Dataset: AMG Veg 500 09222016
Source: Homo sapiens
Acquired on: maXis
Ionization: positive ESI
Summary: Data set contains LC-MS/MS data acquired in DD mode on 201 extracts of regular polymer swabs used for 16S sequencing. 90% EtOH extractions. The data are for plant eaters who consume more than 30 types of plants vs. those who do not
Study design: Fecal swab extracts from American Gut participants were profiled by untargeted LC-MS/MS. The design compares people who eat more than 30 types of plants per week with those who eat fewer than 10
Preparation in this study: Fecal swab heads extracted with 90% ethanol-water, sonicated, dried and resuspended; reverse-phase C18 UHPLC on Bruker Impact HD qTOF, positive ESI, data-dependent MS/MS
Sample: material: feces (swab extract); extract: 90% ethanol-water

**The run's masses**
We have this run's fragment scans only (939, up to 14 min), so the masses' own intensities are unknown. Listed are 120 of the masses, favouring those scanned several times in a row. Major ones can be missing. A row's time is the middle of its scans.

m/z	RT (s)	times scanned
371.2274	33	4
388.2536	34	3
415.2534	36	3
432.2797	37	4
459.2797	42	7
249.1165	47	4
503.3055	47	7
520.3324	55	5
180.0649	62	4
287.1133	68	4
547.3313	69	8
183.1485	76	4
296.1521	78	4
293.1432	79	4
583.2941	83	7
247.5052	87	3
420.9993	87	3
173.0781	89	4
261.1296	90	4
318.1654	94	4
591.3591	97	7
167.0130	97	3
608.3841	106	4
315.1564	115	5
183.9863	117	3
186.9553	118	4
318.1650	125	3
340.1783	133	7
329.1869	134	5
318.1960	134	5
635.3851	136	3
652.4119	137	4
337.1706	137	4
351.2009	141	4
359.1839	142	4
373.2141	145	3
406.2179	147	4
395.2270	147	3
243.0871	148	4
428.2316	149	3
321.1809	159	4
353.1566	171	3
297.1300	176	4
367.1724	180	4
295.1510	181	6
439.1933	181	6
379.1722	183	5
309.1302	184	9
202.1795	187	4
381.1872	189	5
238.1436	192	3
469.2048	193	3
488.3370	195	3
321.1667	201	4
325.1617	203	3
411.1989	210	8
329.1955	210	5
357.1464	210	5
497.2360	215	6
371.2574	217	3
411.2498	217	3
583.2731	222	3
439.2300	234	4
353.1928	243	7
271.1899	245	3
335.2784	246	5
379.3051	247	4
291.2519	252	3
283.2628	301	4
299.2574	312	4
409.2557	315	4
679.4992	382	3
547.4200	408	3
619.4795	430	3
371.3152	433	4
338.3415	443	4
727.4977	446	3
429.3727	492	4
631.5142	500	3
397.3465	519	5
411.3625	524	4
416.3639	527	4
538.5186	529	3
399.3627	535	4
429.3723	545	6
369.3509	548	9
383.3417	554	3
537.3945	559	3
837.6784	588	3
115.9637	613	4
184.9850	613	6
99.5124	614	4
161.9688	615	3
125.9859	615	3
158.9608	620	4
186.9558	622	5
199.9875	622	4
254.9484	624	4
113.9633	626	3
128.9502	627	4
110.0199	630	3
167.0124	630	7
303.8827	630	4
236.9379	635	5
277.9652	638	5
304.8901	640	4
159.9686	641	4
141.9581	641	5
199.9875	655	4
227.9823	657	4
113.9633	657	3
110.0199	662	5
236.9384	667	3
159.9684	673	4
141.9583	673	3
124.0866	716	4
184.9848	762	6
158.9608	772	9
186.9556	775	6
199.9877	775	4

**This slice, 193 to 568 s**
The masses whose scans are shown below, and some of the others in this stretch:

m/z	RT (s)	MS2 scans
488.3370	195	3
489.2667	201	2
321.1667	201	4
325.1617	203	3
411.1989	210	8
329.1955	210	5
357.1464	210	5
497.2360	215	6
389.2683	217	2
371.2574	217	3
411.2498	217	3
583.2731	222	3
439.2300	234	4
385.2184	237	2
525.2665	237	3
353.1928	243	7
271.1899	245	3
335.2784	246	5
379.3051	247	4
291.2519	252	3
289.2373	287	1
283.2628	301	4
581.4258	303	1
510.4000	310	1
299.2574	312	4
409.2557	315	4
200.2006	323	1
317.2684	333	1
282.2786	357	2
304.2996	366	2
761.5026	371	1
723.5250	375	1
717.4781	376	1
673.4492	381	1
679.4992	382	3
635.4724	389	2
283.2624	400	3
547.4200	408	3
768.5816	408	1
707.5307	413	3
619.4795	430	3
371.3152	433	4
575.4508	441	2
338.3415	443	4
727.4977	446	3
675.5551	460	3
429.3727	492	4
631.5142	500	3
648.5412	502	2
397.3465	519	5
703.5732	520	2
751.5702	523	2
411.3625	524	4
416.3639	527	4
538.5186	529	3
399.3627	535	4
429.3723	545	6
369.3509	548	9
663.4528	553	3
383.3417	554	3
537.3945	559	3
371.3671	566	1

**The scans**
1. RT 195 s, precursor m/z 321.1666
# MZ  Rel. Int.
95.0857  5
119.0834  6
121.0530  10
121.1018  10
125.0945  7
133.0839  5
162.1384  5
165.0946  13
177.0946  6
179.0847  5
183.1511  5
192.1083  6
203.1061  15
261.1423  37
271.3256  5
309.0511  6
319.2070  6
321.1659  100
Ion formula probably C16H26NaO5+.

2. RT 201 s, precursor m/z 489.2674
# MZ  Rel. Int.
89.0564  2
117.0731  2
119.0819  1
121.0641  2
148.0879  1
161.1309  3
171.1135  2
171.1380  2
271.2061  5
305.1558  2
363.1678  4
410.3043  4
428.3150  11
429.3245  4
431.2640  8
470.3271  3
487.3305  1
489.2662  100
Ion formula probably C22H42NaO10+. A better scan would help confirm this.

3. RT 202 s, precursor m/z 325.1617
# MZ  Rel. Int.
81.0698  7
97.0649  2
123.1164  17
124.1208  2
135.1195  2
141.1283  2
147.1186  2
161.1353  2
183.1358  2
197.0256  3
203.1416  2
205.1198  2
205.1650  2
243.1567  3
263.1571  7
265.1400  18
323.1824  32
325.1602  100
C15H26NaO6+; most likely C15H26O6 as [M+Na]+. No structure assigned. (p = 0.94).
Peaks: 325.1602 C15H26NaO6+ precursor | 265.1400 C13H22NaO4+ loss of C2H4O2 | 243.1567 C11H24NaO4+ loss of C4H2O2 | 205.1198 C11H18NaO2+ | 203.1416 C14H19O+ | 183.1358 C9H20NaO2+ | 123.1164 C9H15+ | 97.0649 C6H9O+ | 81.0698 C6H9+
Chance of each structure for C15H26O6 [M+Na]+: 8% 2,2-bis(acetyloxymethyl)heptyl acetate, CCCCCC(COC(C)=O)(COC(C)=O)COC(C)=O | 8% (3,6-diacetyloxy-2,4-dimethylheptyl) acetate, CC(=O)OCC(C)C(OC(C)=O)C(C)CC(C)OC(C)=O | 84% other

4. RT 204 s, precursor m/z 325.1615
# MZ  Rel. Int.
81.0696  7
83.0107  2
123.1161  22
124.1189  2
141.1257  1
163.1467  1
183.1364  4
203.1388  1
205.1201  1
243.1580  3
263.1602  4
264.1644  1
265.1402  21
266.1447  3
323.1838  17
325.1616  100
C15H26NaO6+; most likely C15H26O6 as [M+Na]+. No structure assigned. (p = 0.99).
Peaks: 325.1616 C15H26NaO6+ precursor | 265.1402 C13H22NaO4+ loss of C2H4O2 | 263.1602 C14H24NaO3+ loss of CH2O3 | 243.1580 C13H23O4+ loss of C2H3NaO2 | 205.1201 C11H18NaO2+ | 123.1161 C9H15+ | 83.0107 C2H4NaO2+ | 81.0696 C6H9+
Chance of each structure for C15H26O6 [M+Na]+: 8% 2,2-bis(acetyloxymethyl)heptyl acetate, CCCCCC(COC(C)=O)(COC(C)=O)COC(C)=O | 8% (3,6-diacetyloxy-2,4-dimethylheptyl) acetate, CC(=O)OCC(C)C(OC(C)=O)C(C)CC(C)OC(C)=O | 84% other

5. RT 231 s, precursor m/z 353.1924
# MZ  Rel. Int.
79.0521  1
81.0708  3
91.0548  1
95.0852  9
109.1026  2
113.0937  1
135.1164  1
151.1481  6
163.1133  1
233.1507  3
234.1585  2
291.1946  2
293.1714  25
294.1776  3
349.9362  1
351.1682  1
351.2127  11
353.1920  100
C17H30NaO6+; most likely C17H30O6 as [M+Na]+. No structure assigned. (p = 0.97).
Peaks: 353.1920 C17H30NaO6+ precursor | 293.1714 C15H26NaO4+ loss of C2H4O2 | 233.1507 C13H22NaO2+ | 151.1481 C11H19+ | 135.1164 C10H15+ | 95.0852 C7H11+ | 91.0548 C7H7+
Chance of each structure for C17H30O6 [M+Na]+: 11% (3,7-diacetyloxy-2,8-dimethylnonan-5-yl) acetate, CC(=O)OC(CC(OC(C)=O)C(C)C)CC(OC(C)=O)C(C)C | 11% 2,2-bis(acetyloxymethyl)nonyl acetate, CCCCCCCC(COC(C)=O)(COC(C)=O)COC(C)=O | 78% other

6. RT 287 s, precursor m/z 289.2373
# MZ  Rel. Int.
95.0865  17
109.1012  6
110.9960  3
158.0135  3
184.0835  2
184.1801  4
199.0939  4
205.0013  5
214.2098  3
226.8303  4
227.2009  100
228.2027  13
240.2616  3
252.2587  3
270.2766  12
Formula candidates: C16H33O4+ 0.18. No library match.

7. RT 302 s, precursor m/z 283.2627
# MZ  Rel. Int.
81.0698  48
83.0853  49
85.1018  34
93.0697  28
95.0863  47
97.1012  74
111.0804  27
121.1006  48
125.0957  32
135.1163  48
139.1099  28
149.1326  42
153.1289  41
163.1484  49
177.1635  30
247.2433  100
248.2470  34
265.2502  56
Composition C18H35O2+; not identified further. A better scan would help confirm this. (p = 0.98).
Peaks: 149.1326 C11H17+ | 135.1163 C10H15+ | 125.0957 C8H13O+ | 121.1006 C9H13+ | 111.0804 C7H11O+ | 97.1012 C7H13+ | 93.0697 C7H9+ | 85.1018 C6H13+ | 83.0853 C6H11+ | 81.0698 C6H9+

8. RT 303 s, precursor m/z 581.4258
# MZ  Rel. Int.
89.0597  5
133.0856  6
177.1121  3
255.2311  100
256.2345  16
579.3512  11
Tentatively CCCCCCCCCCCCCC(=O)OCCOCCOCCOCCOCCOCCOCCOCCO or a related isomer (C30H60O10, [M+H]+). (p = 0.68).
Peaks: 255.2311 C16H31O2+ | 133.0856 C6H13O3+ | 89.0597 C4H9O2+

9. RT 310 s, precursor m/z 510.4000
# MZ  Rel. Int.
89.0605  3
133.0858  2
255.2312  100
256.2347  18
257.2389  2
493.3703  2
Tentatively CCCCCCCCCCCCCC(=O)OCCOCCOCCOCCOCCOCCO or a related isomer (C26H52O8, [M+NH4]+). (p = 0.59).
Peaks: 255.2312 C16H31O2+

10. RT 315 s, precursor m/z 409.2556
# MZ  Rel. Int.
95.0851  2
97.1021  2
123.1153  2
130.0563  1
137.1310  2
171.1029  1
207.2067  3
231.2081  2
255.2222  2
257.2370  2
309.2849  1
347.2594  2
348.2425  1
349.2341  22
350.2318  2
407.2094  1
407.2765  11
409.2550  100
Ion formula probably C21H38NaO6+.
Peaks: 409.2550 C21H38NaO6+ precursor | 349.2341 C19H34NaO4+ loss of C2H4O2 | 95.0851 C7H11+

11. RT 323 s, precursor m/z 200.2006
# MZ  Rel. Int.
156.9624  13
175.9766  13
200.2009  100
Ion formula probably C12H26NO+. A better scan would help confirm this.

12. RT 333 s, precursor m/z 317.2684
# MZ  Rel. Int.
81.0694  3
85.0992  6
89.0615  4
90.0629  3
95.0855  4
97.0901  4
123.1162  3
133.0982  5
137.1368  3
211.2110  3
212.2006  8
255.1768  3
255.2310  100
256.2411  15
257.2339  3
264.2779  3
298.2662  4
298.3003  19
[M+H]+ of C18H36O4; probably 2-(2-hydroxyethoxy)ethyl tetradecanoate, CCCCCCCCCCCCCC(=O)OCCOCCO or a near isomer. (p = 0.70). Likely class: Fatty Acyls. A better scan would help confirm this.
Peaks: 255.2310 C16H31O2+ loss of C2H6O2

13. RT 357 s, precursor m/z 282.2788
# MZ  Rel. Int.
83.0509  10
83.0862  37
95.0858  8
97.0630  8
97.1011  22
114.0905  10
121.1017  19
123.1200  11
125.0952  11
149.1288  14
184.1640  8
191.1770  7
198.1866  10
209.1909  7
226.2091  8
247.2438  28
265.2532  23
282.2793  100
Likely the lipid FA 18:1 amide (C18H35NO, [M+H]+).

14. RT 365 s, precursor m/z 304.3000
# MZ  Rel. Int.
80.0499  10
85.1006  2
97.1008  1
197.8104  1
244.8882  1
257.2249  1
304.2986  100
Composition C21H38N+; not identified further. (p = 0.99).
Peaks: 304.2986 C21H38N+ precursor | 97.1008 C7H13+ | 85.1006 C6H13+ | 80.0499 C5H6N+

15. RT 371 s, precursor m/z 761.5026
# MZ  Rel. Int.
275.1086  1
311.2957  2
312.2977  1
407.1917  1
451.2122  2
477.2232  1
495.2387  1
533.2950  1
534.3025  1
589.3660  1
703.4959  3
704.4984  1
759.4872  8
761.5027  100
Ion formula probably C38H74NaO13+.

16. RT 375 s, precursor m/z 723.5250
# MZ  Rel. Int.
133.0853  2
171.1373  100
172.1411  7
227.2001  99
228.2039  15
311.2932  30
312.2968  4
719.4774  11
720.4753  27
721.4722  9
Tentatively CCCCCCCCCCCC(=O)OCCOCCOCCOCCOCCOCCOCCOCCOCCOC(=O)CCCCCCC or a related isomer (C38H74O12, [M+H]+). (p = 0.67).
Peaks: 311.2932 C20H39O2+ | 227.2001 C14H27O2+ | 171.1373 C10H19O2+

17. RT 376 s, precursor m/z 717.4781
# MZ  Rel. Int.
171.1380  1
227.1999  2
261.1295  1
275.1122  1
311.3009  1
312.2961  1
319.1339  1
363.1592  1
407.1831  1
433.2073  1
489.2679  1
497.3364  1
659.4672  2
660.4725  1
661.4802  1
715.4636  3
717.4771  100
Ion formula probably C36H70NaO12+. A better scan would help confirm this.

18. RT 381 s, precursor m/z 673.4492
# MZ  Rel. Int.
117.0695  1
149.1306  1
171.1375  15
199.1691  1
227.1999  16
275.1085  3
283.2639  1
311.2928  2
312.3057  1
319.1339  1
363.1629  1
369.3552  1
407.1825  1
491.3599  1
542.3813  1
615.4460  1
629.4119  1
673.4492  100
Tentatively CCCCCCCCCCCCCCCCCC(=O)OCCOCCOCCOCCOCCOCCOCCOCC(=O)O or a related isomer (C34H66O11, [M+Na]+). A better scan would help confirm this. (p = 0.70).
Peaks: 673.4492 C34H66NaO11+ precursor | 615.4460 C34H63O9+ | 311.2928 C20H39O2+ | 275.1085 C10H20NaO7+ | 227.1999 C14H27O2+ | 199.1691 C12H23O2+ | 171.1375 C10H19O2+ | 117.0695 C9H9+

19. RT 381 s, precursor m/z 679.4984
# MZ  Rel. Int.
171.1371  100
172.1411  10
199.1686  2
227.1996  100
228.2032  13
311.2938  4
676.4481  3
[M+H]+ of C36H70O11; probably CCCCCCCCCCCC(=O)OCCOCCOCCOCCOCCOCCOCCOCCOC(=O)CCCCCCC or a near isomer. (p = 0.74).
Peaks: 227.1996 C14H27O2+ | 171.1371 C10H19O2+

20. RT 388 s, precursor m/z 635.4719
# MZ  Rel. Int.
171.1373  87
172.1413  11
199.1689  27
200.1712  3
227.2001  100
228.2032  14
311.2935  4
Tentatively CCCCCCCCCCCC(=O)OCCOCCOCCOCCOCCOCCOCCOC(=O)CCCCCCC or a related isomer (C34H66O10, [M+H]+). (p = 0.69).
Peaks: 311.2935 C20H39O2+ | 227.2001 C14H27O2+ | 199.1689 C12H23O2+ | 171.1373 C10H19O2+

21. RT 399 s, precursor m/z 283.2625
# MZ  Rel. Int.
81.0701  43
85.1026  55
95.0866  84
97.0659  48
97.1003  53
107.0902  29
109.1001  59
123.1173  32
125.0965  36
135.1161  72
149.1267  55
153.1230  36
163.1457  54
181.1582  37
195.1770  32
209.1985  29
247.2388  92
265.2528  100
Composition C18H35O2+; not identified further.

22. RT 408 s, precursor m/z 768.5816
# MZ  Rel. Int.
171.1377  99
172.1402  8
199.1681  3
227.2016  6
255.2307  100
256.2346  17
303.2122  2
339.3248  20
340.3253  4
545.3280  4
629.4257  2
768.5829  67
C40H82NO12+; most likely C40H78O12 as [M+NH4]+. No structure assigned. (p = 0.95).
Peaks: 768.5829 C40H82NO12+ precursor | 339.3248 C22H43O2+ | 255.2307 C16H31O2+ | 171.1377 C10H19O2+
Chance of each structure for C40H78O12 [M+NH4]+: 22% CCCCCCCCCCCCCC(=O)OCCOCCOCCOCCOCCOCCOCCOCCOCCOC(=O)CCCCCCC (in silico) | 78% other

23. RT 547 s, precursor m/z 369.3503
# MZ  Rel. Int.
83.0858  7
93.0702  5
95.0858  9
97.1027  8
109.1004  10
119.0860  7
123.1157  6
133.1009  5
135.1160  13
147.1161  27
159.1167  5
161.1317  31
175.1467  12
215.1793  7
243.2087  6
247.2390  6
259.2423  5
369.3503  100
Composition C27H45+; not identified further. (p = 1.00).
Peaks: 369.3503 C27H45+ precursor | 259.2423 C19H31+ | 215.1793 C16H23+ | 175.1467 C13H19+ | 161.1317 C12H17+ | 159.1167 C12H15+ | 147.1161 C11H15+ | 135.1160 C10H15+ | 133.1009 C10H13+ | 123.1157 C9H15+ | 119.0860 C9H11+ | 109.1004 C8H13+ | 95.0858 C7H11+ | 93.0702 C7H9+ | 83.0858 C6H11+

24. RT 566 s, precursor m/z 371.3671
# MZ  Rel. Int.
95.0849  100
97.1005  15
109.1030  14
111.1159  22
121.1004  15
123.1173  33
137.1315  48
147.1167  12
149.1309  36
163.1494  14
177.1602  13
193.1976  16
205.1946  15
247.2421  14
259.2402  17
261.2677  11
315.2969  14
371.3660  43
Composition C27H47+; not identified further. (p = 1.00).
Peaks: 371.3660 C27H47+ precursor | 259.2402 C19H31+ | 247.2421 C18H31+ | 205.1946 C15H25+ | 147.1167 C11H15+ | 137.1315 C10H17+ | 123.1173 C9H15+ | 121.1004 C9H13+ | 111.1159 C8H15+ | 97.1005 C7H13+ | 95.0849 C7H11+

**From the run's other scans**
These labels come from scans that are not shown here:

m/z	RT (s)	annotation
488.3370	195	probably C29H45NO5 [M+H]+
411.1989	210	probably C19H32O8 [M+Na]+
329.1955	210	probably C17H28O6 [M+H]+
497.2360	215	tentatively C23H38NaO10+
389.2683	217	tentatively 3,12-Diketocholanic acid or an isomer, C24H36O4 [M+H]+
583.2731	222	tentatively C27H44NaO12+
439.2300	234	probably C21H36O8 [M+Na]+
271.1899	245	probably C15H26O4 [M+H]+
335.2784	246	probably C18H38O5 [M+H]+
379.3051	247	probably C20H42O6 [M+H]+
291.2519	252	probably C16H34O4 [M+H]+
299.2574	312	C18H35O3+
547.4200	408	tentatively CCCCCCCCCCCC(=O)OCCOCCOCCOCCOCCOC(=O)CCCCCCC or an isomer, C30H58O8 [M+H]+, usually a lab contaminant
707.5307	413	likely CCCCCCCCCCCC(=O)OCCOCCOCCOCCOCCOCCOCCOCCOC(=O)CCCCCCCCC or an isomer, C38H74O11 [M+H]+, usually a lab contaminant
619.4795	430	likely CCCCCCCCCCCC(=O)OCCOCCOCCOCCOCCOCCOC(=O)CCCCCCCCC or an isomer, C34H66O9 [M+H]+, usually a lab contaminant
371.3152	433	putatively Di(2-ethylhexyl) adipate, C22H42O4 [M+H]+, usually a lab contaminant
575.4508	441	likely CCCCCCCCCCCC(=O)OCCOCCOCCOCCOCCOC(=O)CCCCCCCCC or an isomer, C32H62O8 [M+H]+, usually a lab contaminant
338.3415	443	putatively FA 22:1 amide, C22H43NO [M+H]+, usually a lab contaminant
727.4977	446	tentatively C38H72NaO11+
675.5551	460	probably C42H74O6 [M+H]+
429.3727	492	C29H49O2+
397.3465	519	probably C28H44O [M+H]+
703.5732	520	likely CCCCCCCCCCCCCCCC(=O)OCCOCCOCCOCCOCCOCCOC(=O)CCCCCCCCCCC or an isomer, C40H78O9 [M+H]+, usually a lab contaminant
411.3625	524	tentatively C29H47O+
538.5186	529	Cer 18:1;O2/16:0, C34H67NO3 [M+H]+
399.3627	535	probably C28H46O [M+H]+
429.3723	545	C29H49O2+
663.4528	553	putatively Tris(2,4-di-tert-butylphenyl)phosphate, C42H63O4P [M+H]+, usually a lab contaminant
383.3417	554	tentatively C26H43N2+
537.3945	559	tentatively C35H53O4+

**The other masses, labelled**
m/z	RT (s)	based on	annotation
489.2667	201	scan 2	tentatively C22H42NaO10+
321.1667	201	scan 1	tentatively C16H26NaO5+
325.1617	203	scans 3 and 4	probably C15H26O6 [M+Na]+
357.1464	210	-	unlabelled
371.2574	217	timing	probably [M+H-H2O]+ of the molecule that gives 389.2683 (tentatively 3,12-Diketocholanic acid or an isomer)
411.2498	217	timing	probably [M+Na]+ of the molecule that gives 389.2683 (tentatively 3,12-Diketocholanic acid or an isomer)
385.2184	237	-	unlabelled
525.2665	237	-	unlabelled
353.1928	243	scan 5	probably C17H30O6 [M+Na]+
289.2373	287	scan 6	unlabelled
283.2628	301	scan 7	probably C18H35O2+
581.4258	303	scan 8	tentatively CCCCCCCCCCCCCC(=O)OCCOCCOCCOCCOCCOCCOCCOCCO or an isomer, C30H60O10 [M+H]+, usually a lab contaminant
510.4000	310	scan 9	tentatively CCCCCCCCCCCCCC(=O)OCCOCCOCCOCCOCCOCCO or an isomer, C26H52O8 [M+NH4]+, usually a lab contaminant
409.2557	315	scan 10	tentatively C21H38NaO6+
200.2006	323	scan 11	tentatively C12H26NO+
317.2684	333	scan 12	likely 2-(2-hydroxyethoxy)ethyl tetradecanoate or an isomer, C18H36O4 [M+H]+, usually a lab contaminant
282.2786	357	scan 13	likely FA 18:1 amide, C18H35NO [M+H]+, usually a lab contaminant
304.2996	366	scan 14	C21H38N+
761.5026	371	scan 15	tentatively C38H74NaO13+
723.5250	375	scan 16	tentatively CCCCCCCCCCCC(=O)OCCOCCOCCOCCOCCOCCOCCOCCOCCOC(=O)CCCCCCC or an isomer, C38H74O12 [M+H]+, usually a lab contaminant
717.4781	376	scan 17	tentatively C36H70NaO12+
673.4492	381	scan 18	tentatively CCCCCCCCCCCCCCCCCC(=O)OCCOCCOCCOCCOCCOCCOCCOCC(=O)O or an isomer, C34H66O11 [M+Na]+, usually a lab contaminant
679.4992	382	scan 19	likely CCCCCCCCCCCC(=O)OCCOCCOCCOCCOCCOCCOCCOCCOC(=O)CCCCCCC or an isomer, C36H70O11 [M+H]+, usually a lab contaminant
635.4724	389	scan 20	tentatively CCCCCCCCCCCC(=O)OCCOCCOCCOCCOCCOCCOCCOC(=O)CCCCCCC or an isomer, C34H66O10 [M+H]+, usually a lab contaminant
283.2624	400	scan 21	probably C18H35O2+
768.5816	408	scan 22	probably C40H78O12 [M+NH4]+
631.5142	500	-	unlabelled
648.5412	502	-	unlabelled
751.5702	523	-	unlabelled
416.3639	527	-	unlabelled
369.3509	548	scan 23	C27H45+
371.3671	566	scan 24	C27H47+

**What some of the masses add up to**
- At 217 s, 3 masses probably come from one molecule, tentatively 3,12-Diketocholanic acid or an isomer (C24H36O4): 389.2683 [M+H]+, 411.2498 [M+Na]+ and 371.2574 [M+H-H2O]+.